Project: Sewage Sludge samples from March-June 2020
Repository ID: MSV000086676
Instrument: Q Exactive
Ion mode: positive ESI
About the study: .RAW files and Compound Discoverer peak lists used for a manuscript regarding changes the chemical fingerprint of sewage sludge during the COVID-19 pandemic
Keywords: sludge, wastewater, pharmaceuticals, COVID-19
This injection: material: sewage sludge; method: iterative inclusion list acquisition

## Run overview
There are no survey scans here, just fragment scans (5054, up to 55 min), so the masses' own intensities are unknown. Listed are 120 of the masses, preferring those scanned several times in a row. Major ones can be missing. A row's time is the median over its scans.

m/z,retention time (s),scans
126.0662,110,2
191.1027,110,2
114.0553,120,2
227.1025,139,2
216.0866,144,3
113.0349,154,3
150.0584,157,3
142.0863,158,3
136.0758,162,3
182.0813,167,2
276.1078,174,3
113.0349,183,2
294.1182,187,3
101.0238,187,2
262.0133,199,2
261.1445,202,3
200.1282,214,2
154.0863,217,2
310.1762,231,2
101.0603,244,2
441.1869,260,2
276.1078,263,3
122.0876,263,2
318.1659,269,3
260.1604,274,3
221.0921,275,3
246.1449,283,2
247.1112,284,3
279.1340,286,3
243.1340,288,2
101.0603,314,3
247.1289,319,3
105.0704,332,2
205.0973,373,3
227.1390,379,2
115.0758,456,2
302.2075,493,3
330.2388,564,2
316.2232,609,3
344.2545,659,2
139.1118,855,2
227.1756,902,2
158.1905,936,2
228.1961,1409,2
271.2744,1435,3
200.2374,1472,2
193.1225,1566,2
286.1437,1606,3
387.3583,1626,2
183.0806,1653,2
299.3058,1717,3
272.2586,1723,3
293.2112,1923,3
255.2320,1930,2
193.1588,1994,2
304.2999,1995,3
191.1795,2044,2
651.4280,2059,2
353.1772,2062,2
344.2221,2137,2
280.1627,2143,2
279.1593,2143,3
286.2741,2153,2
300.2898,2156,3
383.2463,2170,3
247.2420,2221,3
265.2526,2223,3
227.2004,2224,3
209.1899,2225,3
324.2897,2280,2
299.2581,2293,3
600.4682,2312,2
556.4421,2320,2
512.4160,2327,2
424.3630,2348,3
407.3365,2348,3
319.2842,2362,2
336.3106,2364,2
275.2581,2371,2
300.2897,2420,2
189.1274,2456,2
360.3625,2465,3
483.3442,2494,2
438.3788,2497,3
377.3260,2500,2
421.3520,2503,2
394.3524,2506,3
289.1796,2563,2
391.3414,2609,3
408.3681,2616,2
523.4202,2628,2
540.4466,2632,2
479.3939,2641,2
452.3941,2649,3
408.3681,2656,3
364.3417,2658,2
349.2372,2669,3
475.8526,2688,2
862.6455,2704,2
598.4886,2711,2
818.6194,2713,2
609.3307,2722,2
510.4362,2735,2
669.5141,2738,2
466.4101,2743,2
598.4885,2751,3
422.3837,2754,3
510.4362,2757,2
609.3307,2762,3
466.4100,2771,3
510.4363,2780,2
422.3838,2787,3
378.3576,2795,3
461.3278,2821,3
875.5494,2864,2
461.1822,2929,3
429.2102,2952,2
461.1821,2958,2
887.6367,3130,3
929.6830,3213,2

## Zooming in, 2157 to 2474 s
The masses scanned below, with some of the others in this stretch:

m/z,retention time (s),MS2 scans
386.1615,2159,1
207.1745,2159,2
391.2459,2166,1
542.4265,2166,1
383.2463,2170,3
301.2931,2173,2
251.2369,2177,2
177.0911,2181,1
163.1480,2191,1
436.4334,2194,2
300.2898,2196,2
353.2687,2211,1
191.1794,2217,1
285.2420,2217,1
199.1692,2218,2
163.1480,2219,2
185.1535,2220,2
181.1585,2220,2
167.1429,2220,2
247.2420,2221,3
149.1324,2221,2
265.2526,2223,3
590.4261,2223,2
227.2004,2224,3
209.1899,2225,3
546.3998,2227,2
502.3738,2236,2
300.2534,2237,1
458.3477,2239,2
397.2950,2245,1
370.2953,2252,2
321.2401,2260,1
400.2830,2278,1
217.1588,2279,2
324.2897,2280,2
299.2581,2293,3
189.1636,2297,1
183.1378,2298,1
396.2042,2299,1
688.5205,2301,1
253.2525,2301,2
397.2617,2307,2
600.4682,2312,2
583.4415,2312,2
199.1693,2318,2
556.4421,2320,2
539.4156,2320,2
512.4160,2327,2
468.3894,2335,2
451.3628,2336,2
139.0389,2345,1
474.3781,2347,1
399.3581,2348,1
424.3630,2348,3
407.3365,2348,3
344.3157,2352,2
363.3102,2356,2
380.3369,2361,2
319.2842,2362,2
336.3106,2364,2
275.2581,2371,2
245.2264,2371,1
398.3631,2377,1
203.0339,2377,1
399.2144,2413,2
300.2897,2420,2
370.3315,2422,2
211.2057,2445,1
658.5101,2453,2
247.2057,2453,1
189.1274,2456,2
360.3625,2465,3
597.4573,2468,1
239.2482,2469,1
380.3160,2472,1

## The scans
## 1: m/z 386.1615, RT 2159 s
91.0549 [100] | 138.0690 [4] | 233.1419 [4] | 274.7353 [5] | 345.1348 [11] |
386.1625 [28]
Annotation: Ion C22H20N5O2+, likely [M+H]+ of C22H19N5O2; structure open.
Peaks: 91.0549: C7H7+ | 386.1625: C22H20N5O2+ (precursor)
Possible structures for C22H19N5O2 [M+H]+ (probability): N#CCCN(Cc1ccccc1)c1ccc(N=Nc2ccc([N+](=O)[O-])cc2)cc1: 0.36 | N#CCCN(Cc1ccccc1)c1cccc(N=Nc2ccc([N+](=O)[O-])cc2)c1: 0.07 | something else: 0.57

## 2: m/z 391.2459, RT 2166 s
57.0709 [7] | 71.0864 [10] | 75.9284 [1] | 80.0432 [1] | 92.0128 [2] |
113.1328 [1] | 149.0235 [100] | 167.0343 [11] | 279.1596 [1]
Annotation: Formula candidates: C21H36NaO5+, score 0.16. Low-mass fragments fit 149.0235 C8H5O3+, 71.0864 C5H11+. Possible markers: 149.0235 (phthalate).

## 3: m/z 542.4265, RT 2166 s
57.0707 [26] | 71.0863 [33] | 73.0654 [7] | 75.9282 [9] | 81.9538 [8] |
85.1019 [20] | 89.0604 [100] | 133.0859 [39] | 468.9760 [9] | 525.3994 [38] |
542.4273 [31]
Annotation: Tentatively CCCCCCCCCCCOCCOCCOCCOCCOCCOCCOCCOCCO or a related isomer (C27H56O9, [M+NH4]+). Likely class: Organooxygen compounds.
Peaks: 57.0707: C4H9+ | 71.0863: C5H11+ | 73.0654: C4H9O+ | 85.1019: C6H13+ | 89.0604: C4H9O2+ | 133.0859: C6H13O3+ | 542.4273: C27H60NO9+ (precursor)
Possible structures for C27H56O9 [M+NH4]+ (probability): CCCCCCCCCCCOCCOCCOCCOCCOCCOCCOCCOCCO: 0.35 | something else: 0.65

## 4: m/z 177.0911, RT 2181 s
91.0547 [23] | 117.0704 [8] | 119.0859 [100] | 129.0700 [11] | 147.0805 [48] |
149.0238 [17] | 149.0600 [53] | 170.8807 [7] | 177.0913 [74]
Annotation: Composition C11H13O2+; not identified further. Likely class: Benzodioxoles.
Peaks: 91.0547: C7H7+ loss of C4H6O2 | 117.0704: C9H9+ loss of C2H4O2 | 119.0859: C9H11+ loss of C2H2O2 | 129.0700: C10H9+ loss of CH4O2 | 147.0805: C10H11O+ loss of CH2O | 149.0600: C9H9O2+ loss of C2H4 | 177.0913: C11H13O2+ (precursor)
Possible structures for C11H14O3 [M+H-H2O]+ (probability): 1-(6-methyl-1,3-benzodioxol-5-yl)propan-2-ol, Cc1cc2c(cc1CC(C)O)OCO2: 0.18 | 1-(7-methyl-1,3-benzodioxol-5-yl)propan-2-ol, Cc1cc(CC(C)O)cc2c1OCO2: 0.04 | (6-propyl-1,3-benzodioxol-5-yl)methanol, CCCc1cc2c(cc1CO)OCO2: 0.03 | something else: 0.75

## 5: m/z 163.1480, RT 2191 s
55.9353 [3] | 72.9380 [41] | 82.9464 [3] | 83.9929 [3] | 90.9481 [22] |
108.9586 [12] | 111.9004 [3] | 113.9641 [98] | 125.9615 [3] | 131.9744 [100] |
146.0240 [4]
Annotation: Composition C12H19+; not identified further. A better scan would help confirm this. Much of the strong signal is not assigned to this ion.

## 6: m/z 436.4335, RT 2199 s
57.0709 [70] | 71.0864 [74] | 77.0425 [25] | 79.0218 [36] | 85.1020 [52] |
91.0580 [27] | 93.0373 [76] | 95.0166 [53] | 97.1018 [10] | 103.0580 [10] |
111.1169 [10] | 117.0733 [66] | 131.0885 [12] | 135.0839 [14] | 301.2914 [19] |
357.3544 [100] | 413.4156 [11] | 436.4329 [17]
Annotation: Low-mass fragments fit 111.1169 C8H15+, 97.1018 C7H13+, 85.1020 C6H13+.

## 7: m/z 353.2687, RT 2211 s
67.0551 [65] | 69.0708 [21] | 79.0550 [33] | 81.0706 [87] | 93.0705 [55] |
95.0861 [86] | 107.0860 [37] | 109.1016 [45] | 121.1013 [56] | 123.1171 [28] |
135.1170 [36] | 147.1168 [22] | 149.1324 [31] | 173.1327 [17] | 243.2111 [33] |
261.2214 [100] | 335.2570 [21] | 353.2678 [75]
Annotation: Lipid MG 18:3 (C21H36O4, [M+H]+), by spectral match. The chain is known only by its carbons and double bonds. Class: monoacylglycerol.
Peaks: 67.0551: C5H7+ | 69.0708: C5H9+ | 79.0550: C6H7+ | 81.0706: C6H9+ | 93.0705: C7H9+ | 95.0861: C7H11+ | 107.0860: C8H11+ | 109.1016: C8H13+ | 121.1013: C9H13+ | 123.1171: C9H15+ | 135.1170: C10H15+ | 147.1168: C11H15+ | 149.1324: C11H17+ | 173.1327: C13H17+ | 243.2111: C18H27+ | 353.2678: C21H37O4+ (precursor)

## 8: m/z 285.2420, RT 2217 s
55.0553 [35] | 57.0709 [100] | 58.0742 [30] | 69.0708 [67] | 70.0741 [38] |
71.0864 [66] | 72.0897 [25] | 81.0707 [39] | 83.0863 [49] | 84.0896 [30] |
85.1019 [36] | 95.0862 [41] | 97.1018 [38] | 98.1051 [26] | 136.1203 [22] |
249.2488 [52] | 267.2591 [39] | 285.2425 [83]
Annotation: Composition C17H33O3+; not identified further.
Peaks: 55.0553: C4H7+ | 57.0709: C4H9+ | 69.0708: C5H9+ | 71.0864: C5H11+ | 81.0707: C6H9+ | 83.0863: C6H11+ | 85.1019: C6H13+ | 95.0862: C7H11+ | 97.1018: C7H13+ | 285.2425: C17H33O3+ (precursor)

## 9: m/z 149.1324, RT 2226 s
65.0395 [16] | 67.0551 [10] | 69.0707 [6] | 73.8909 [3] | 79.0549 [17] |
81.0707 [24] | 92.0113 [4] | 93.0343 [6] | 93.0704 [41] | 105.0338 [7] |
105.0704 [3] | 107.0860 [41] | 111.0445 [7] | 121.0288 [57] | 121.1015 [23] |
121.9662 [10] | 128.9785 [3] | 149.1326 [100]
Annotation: Composition C11H17+; not identified further. Possibly formed in the source.
Peaks: 65.0395: C5H5+ loss of C6H12 | 67.0551: C5H7+ loss of C6H10 | 69.0707: C5H9+ loss of C6H8 | 79.0549: C6H7+ loss of C5H10 | 81.0707: C6H9+ loss of C5H8 | 93.0704: C7H9+ loss of C4H8 | 105.0704: C8H9+ loss of C3H8 | 107.0860: C8H11+ loss of C3H6 | 121.1015: C9H13+ loss of C2H4 | 149.1326: C11H17+ (precursor)

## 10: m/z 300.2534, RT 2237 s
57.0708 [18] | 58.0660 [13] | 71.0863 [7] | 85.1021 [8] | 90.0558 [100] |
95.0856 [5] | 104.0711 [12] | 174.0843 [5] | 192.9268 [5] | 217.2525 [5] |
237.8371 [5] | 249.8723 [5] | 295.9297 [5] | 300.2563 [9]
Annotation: Ion C17H34NO3+, likely [M+H]+ of C17H33NO3; structure open. Likely class: Carboxylic acids and derivatives.
Peaks: 57.0708: C4H9+ | 58.0660: C3H8N+ | 71.0863: C5H11+ | 85.1021: C6H13+ | 90.0558: C3H8NO2+ | 95.0856: C7H11+ | 104.0711: C4H10NO2+ | 300.2563: C17H34NO3+ (precursor)

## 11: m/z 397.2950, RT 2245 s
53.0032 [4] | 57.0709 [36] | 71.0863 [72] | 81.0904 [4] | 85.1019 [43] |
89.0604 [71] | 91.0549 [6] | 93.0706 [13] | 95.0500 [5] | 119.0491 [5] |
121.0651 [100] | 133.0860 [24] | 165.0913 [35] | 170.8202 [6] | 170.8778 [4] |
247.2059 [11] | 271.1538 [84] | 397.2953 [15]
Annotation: Composition C23H41O5+; not identified further.
Peaks: 53.0032: C3HO+ | 57.0709: C4H9+ | 71.0863: C5H11+ | 85.1019: C6H13+ | 91.0549: C7H7+ | 93.0706: C7H9+ | 95.0500: C6H7O+ | 119.0491: C8H7O+ | 121.0651: C8H9O+ | 165.0913: C10H13O2+ | 247.2059: C17H27O+ | 397.2953: C23H41O5+ (precursor)

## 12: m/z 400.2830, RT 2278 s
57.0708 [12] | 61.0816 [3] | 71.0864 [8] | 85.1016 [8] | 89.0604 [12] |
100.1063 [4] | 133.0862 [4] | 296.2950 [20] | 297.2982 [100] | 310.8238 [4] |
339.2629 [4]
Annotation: Low-mass fragments fit 89.0604 C4H9O2+, 85.1016 C6H13+, 71.0864 C5H11+.

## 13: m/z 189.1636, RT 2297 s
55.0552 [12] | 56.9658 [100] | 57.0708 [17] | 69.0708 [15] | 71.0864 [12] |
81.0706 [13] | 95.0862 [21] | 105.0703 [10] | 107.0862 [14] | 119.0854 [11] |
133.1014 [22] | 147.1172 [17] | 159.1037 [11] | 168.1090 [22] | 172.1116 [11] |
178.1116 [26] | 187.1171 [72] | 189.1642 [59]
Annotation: Composition C14H21+; not identified further. This ion alone may not settle the call. Much of the strong signal is not assigned to this ion.

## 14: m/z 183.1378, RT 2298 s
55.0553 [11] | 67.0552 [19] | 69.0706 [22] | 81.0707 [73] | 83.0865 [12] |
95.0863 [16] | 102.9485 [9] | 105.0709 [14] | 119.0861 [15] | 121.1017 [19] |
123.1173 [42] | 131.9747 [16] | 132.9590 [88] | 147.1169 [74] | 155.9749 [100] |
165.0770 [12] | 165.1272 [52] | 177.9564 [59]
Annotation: Composition C11H19O2+; not identified further.
Peaks: 55.0553: C4H7+ | 67.0552: C5H7+ | 69.0706: C5H9+ | 81.0707: C6H9+ | 83.0865: C6H11+ | 95.0863: C7H11+ loss of C4H8O2 | 105.0709: C8H9+ | 119.0861: C9H11+ | 121.1017: C9H13+ loss of C2H6O2 | 123.1173: C9H15+ loss of C2H4O2 | 147.1169: C11H15+ loss of 2 H2O | 165.1272: C11H17O+ loss of H2O

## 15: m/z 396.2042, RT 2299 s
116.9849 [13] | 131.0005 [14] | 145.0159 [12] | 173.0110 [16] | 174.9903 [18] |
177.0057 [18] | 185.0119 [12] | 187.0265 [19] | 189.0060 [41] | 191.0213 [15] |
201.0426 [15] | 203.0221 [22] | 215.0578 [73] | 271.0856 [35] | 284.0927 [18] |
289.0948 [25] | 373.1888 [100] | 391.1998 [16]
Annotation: Reads as metal adduct ion.

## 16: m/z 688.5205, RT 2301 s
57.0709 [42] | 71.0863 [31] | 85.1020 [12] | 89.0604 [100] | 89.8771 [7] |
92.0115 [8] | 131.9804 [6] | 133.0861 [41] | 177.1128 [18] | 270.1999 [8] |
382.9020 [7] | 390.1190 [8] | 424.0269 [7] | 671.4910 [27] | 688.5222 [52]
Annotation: Tentatively CCCCCCCCCCCCOCCOCCOCCOCCOCCOCCOCCOCCOCCOCCOCCO or a related isomer (C34H70O12, [M+NH4]+). Likely class: Organooxygen compounds.
Peaks: 57.0709: C4H9+ | 71.0863: C5H11+ | 85.1020: C6H13+ | 89.0604: C4H9O2+ | 133.0861: C6H13O3+ | 177.1128: C8H17O4+ | 688.5222: C34H74NO12+ (precursor)

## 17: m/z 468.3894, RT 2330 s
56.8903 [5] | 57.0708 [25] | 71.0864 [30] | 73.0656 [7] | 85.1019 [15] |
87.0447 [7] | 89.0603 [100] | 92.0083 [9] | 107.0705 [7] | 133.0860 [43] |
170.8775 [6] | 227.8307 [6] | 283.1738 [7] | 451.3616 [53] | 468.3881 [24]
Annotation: Tentatively Hexaethylene glycol monododecyl ether, CCCCCCCCCCCCOCCOCCOCCOCCOCCOCCO or a related isomer (C24H50O7, [M+NH4]+). Likely class: Organooxygen compounds.
Peaks: 57.0708: C4H9+ | 71.0864: C5H11+ | 73.0656: C4H9O+ | 85.1019: C6H13+ | 87.0447: C4H7O2+ | 107.0705: C4H11O3+ | 468.3881: C24H54NO7+ (precursor)

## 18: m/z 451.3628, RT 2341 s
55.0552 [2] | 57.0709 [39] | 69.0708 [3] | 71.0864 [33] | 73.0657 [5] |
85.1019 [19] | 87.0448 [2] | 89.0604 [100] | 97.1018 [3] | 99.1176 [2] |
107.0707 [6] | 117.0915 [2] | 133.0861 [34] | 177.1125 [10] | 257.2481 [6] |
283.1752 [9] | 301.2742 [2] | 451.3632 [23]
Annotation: Comes out with scan 17, and together they fit one molecule, C24H50O7, as [M+NH4]+ there and [M+H]+ here. So this ion is probably C24H51O7+.
Peaks: 57.0709: C4H9+ | 71.0864: C5H11+ | 73.0657: C4H9O+ | 85.1019: C6H13+ | 107.0707: C4H11O3+ | 257.2481: C16H33O2+ | 451.3632: C24H51O7+ (precursor)

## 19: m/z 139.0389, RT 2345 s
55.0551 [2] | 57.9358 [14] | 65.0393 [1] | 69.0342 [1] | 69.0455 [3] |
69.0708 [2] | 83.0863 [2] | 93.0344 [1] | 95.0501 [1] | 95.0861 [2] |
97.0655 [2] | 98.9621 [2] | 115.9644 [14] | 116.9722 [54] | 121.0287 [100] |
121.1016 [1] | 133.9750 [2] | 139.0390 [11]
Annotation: Tentatively Salicylic acid, O=C(O)c1ccccc1O or a related isomer (C7H6O3, [M+H]+).
Peaks: 121.0287: C7H5O2+ loss of H2O | 139.0390: C7H7O3+ (precursor)
Possible structures for C7H6O3 [M+H]+ (probability): Salicylic acid, O=C(O)c1ccccc1O: 0.36 | something else: 0.64

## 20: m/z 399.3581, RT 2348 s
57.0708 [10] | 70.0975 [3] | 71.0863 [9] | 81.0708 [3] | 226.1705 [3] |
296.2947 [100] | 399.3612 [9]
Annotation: Composition C23H47N2O3+; not identified further.

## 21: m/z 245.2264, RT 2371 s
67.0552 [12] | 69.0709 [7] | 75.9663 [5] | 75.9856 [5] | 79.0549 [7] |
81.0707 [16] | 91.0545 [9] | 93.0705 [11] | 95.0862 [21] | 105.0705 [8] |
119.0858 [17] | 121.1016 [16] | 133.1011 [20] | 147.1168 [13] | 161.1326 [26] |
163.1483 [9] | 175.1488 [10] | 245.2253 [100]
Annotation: Low-mass fragments fit 121.1016 C9H13+, 119.0858 C9H11+, 105.0705 C8H9+, 95.0862 C7H11+, 93.0705 C7H9+, 91.0545 C7H7+, 81.0707 C6H9+, 79.0549 C6H7+. Possible markers: 91.0545 (benzyl or tropylium).

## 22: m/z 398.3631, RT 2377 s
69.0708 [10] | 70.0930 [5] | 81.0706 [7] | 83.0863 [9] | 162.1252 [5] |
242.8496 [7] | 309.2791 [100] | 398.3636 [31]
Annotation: Composition C24H48NO3+; not identified further. Likely class: Fatty Acyls.
Peaks: 69.0708: C5H9+ | 81.0706: C6H9+ | 83.0863: C6H11+ | 309.2791: C20H37O2+ loss of C4H11NO | 398.3636: C24H48NO3+ (precursor)
Possible structures for C24H48NO3 [M]+ (probability): CCCCCCCCC=CCCCCCCCC(=O)OCC[N+](C)(C)CCO: 0.46 | something else: 0.54

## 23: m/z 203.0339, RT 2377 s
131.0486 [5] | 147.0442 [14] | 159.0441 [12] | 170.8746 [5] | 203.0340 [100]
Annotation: [M+H]+ of C11H6O4; probably Bergaptol, O=c1ccc2c(O)c3ccoc3cc2o1 or a near isomer. Likely class: Coumarins and derivatives.
Peaks: 147.0442: C9H7O2+ loss of C2O2 | 159.0441: C10H7O2+ loss of CO2 | 203.0340: C11H7O4+ (precursor)
Possible structures for C11H6O4 [M+H]+ (probability): Bergaptol, O=c1ccc2c(O)c3ccoc3cc2o1: 0.44 | Xanthotoxol, O=c1ccc2cc3ccoc3c(O)c2o1: 0.10 | Isobergaptol, O=c1ccc2c(O)cc3occc3c2o1: 0.06 | Heratomol, O=c1ccc2cc(O)c3occc3c2o1: 0.05 | something else: 0.35

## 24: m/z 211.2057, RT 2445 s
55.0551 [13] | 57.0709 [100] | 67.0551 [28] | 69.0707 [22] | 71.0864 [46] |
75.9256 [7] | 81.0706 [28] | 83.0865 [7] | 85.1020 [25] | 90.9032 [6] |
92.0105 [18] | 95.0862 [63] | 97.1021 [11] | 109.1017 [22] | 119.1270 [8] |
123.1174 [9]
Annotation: Tentatively Myristic acid, CCCCCCCCCCCCCC(=O)O or a related isomer (C14H28O2, [M+H-H2O]+). Likely class: Fatty Acyls.
Peaks: 55.0551: C4H7+ | 57.0709: C4H9+ | 67.0551: C5H7+ | 69.0707: C5H9+ | 71.0864: C5H11+ | 81.0706: C6H9+ | 83.0865: C6H11+ | 85.1020: C6H13+ | 95.0862: C7H11+ | 97.1021: C7H13+ | 109.1017: C8H13+ | 123.1174: C9H15+ loss of C5H12O

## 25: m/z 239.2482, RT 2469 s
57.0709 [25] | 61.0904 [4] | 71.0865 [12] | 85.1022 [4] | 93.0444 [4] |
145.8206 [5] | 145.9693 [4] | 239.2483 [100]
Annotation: Ion C15H31N2+, likely [M+H]+ of C15H30N2; structure open. Likely class: Organonitrogen compounds.
Peaks: 57.0709: C4H9+ | 71.0865: C5H11+ | 85.1022: C6H13+ | 239.2483: C15H31N2+ (precursor)
Possible structures for C15H30N2 [M+H]+ (probability): 3-(dodecylamino)propanenitrile, CCCCCCCCCCCCNCCC#N: 0.18 | something else: 0.82

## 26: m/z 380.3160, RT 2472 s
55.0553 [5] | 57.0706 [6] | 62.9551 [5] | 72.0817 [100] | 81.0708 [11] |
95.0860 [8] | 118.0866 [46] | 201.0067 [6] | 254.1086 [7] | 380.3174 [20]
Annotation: Ion C23H42NO3+, likely [M+H]+ of C23H41NO3; structure open. Likely class: Carboxylic acids and derivatives.
Peaks: 55.0553: C4H7+ | 57.0706: C4H9+ | 72.0817: C4H10N+ | 81.0708: C6H9+ | 95.0860: C7H11+ | 118.0866: C5H12NO2+ | 380.3174: C23H42NO3+ (precursor)

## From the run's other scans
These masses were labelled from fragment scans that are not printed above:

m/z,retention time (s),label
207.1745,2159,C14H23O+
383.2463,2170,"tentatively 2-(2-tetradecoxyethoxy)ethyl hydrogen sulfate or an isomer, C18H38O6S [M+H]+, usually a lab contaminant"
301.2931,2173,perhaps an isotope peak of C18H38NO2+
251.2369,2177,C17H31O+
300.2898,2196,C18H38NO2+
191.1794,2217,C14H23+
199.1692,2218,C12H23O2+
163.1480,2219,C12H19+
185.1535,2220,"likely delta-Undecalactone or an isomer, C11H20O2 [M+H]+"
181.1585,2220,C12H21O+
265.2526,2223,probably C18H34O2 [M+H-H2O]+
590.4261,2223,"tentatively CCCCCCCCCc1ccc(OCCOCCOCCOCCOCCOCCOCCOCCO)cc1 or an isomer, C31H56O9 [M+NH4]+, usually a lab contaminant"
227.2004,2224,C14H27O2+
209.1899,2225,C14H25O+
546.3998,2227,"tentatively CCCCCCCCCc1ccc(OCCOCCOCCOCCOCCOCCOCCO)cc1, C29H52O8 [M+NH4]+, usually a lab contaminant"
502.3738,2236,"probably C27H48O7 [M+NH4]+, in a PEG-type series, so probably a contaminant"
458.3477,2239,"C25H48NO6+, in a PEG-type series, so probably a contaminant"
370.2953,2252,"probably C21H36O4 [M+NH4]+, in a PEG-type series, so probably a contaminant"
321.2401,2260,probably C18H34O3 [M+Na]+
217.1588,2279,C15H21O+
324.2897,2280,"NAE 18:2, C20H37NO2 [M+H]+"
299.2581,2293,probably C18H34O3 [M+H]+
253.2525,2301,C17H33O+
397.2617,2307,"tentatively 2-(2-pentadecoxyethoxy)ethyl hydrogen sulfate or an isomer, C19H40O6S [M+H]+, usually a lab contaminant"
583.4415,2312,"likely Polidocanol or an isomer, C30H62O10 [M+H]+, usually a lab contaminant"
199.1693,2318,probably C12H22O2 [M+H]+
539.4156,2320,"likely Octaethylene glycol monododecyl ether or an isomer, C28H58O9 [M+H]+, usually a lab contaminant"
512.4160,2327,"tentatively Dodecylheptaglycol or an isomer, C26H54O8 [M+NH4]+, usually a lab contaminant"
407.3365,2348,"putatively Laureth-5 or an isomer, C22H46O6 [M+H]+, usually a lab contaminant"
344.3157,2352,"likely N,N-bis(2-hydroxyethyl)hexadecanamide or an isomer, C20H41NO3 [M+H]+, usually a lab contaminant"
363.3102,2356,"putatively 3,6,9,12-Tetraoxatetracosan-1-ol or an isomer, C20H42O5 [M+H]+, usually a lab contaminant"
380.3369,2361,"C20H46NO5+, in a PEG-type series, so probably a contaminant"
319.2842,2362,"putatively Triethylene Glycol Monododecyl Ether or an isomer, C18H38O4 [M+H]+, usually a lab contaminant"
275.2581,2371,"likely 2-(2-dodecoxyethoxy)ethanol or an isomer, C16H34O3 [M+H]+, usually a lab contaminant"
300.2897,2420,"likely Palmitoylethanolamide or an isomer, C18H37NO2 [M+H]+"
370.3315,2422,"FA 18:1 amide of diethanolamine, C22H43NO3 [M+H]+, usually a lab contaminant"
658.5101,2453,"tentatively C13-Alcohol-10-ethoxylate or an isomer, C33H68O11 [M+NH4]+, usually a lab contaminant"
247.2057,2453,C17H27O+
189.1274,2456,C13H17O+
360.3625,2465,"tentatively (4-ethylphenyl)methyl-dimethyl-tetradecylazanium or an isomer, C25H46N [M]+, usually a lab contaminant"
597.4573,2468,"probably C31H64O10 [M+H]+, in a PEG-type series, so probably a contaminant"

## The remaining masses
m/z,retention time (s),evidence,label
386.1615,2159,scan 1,probably C22H19N5O2 [M+H]+
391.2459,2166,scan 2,unknown
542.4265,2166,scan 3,"tentatively CCCCCCCCCCCOCCOCCOCCOCCOCCOCCOCCOCCO or an isomer, C27H56O9 [M+NH4]+, usually a lab contaminant"
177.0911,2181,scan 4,C11H13O2+
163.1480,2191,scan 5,probably C12H19+ (the spectrum may be mixed)
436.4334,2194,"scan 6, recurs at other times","unknown (perhaps background, or a peak's tail)"
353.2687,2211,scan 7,"putatively MG 18:3, C21H36O4 [M+H]+, though it lies in a PEG-type series"
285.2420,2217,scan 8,C17H33O3+
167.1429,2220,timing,probably [M+H-H2O]+ of the molecule that gives 185.1535 (likely delta-Undecalactone or an isomer)
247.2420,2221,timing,probably [M+H-2H2O]+ of the molecule that gives 265.2526 (C18H34O2)
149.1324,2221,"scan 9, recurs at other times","C11H17+ (perhaps background, or a peak's tail)"
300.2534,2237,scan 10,probably C17H33NO3 [M+H]+
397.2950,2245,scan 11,"C23H41O5+, in a PEG-type series, so probably a contaminant"
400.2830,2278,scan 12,unknown
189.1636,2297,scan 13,probably C14H21+ (the spectrum may be mixed)
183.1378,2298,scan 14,C11H19O2+
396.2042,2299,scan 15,probably a metal adduct ion
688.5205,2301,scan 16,"tentatively CCCCCCCCCCCCOCCOCCOCCOCCOCCOCCOCCOCCOCCOCCOCCO or an isomer, C34H70O12 [M+NH4]+, usually a lab contaminant"
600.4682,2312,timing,"probably [M+NH4]+ of the molecule that gives 583.4415 (likely Polidocanol or an isomer), usually a lab contaminant"
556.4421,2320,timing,"probably [M+NH4]+ of the molecule that gives 539.4156 (likely Octaethylene glycol monododecyl ether or an isomer), usually a lab contaminant"
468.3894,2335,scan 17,"tentatively Hexaethylene glycol monododecyl ether or an isomer, C24H50O7 [M+NH4]+, usually a lab contaminant"
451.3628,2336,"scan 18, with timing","probably [M+H]+ of the molecule that gives 468.3894 (tentatively Hexaethylene glycol monododecyl ether or an isomer), usually a lab contaminant"
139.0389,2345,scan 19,"tentatively Salicylic acid or an isomer, C7H6O3 [M+H]+"
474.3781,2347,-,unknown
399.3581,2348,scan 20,probably C23H47N2O3+
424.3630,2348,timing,"probably [M+NH4]+ of the molecule that gives 407.3365 (putatively Laureth-5 or an isomer), usually a lab contaminant"
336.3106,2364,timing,"probably [M+NH4]+ of the molecule that gives 319.2842 (putatively Triethylene Glycol Monododecyl Ether or an isomer), usually a lab contaminant"
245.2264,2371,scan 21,unknown
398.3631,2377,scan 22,C24H48NO3+
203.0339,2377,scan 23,"likely Bergaptol or an isomer, C11H6O4 [M+H]+"
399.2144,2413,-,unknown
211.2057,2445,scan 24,"tentatively Myristic acid or an isomer, C14H28O2 [M+H-H2O]+"
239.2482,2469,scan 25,probably C15H30N2 [M+H]+
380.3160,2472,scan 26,probably C23H41NO3 [M+H]+

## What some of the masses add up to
- At 2220 s, 2 masses probably come from one molecule, likely delta-Undecalactone or an isomer (C11H20O2): 185.1535 [M+H]+ and 167.1429 [M+H-H2O]+.
- At 2223 s, 2 masses probably come from one molecule, C18H34O2: 265.2526 [M+H-H2O]+ and 247.2420 [M+H-2H2O]+.
- At 2312 s, 2 masses probably come from one molecule, likely Polidocanol or an isomer (C30H62O10), usually a lab contaminant: 583.4415 [M+H]+ and 600.4682 [M+NH4]+.
- At 2320 s, 2 masses probably come from one molecule, likely Octaethylene glycol monododecyl ether or an isomer (C28H58O9), usually a lab contaminant: 539.4156 [M+H]+ and 556.4421 [M+NH4]+.
- At 2335 s, 2 masses probably come from one molecule, tentatively Hexaethylene glycol monododecyl ether or an isomer (C24H50O7), usually a lab contaminant: 468.3894 [M+NH4]+ and 451.3628 [M+H]+.
- At 2348 s, 2 masses probably come from one molecule, putatively Laureth-5 or an isomer (C22H46O6), usually a lab contaminant: 407.3365 [M+H]+ and 424.3630 [M+NH4]+.
- At 2362 s, 2 masses probably come from one molecule, putatively Triethylene Glycol Monododecyl Ether or an isomer (C18H38O4), usually a lab contaminant: 319.2842 [M+H]+ and 336.3106 [M+NH4]+.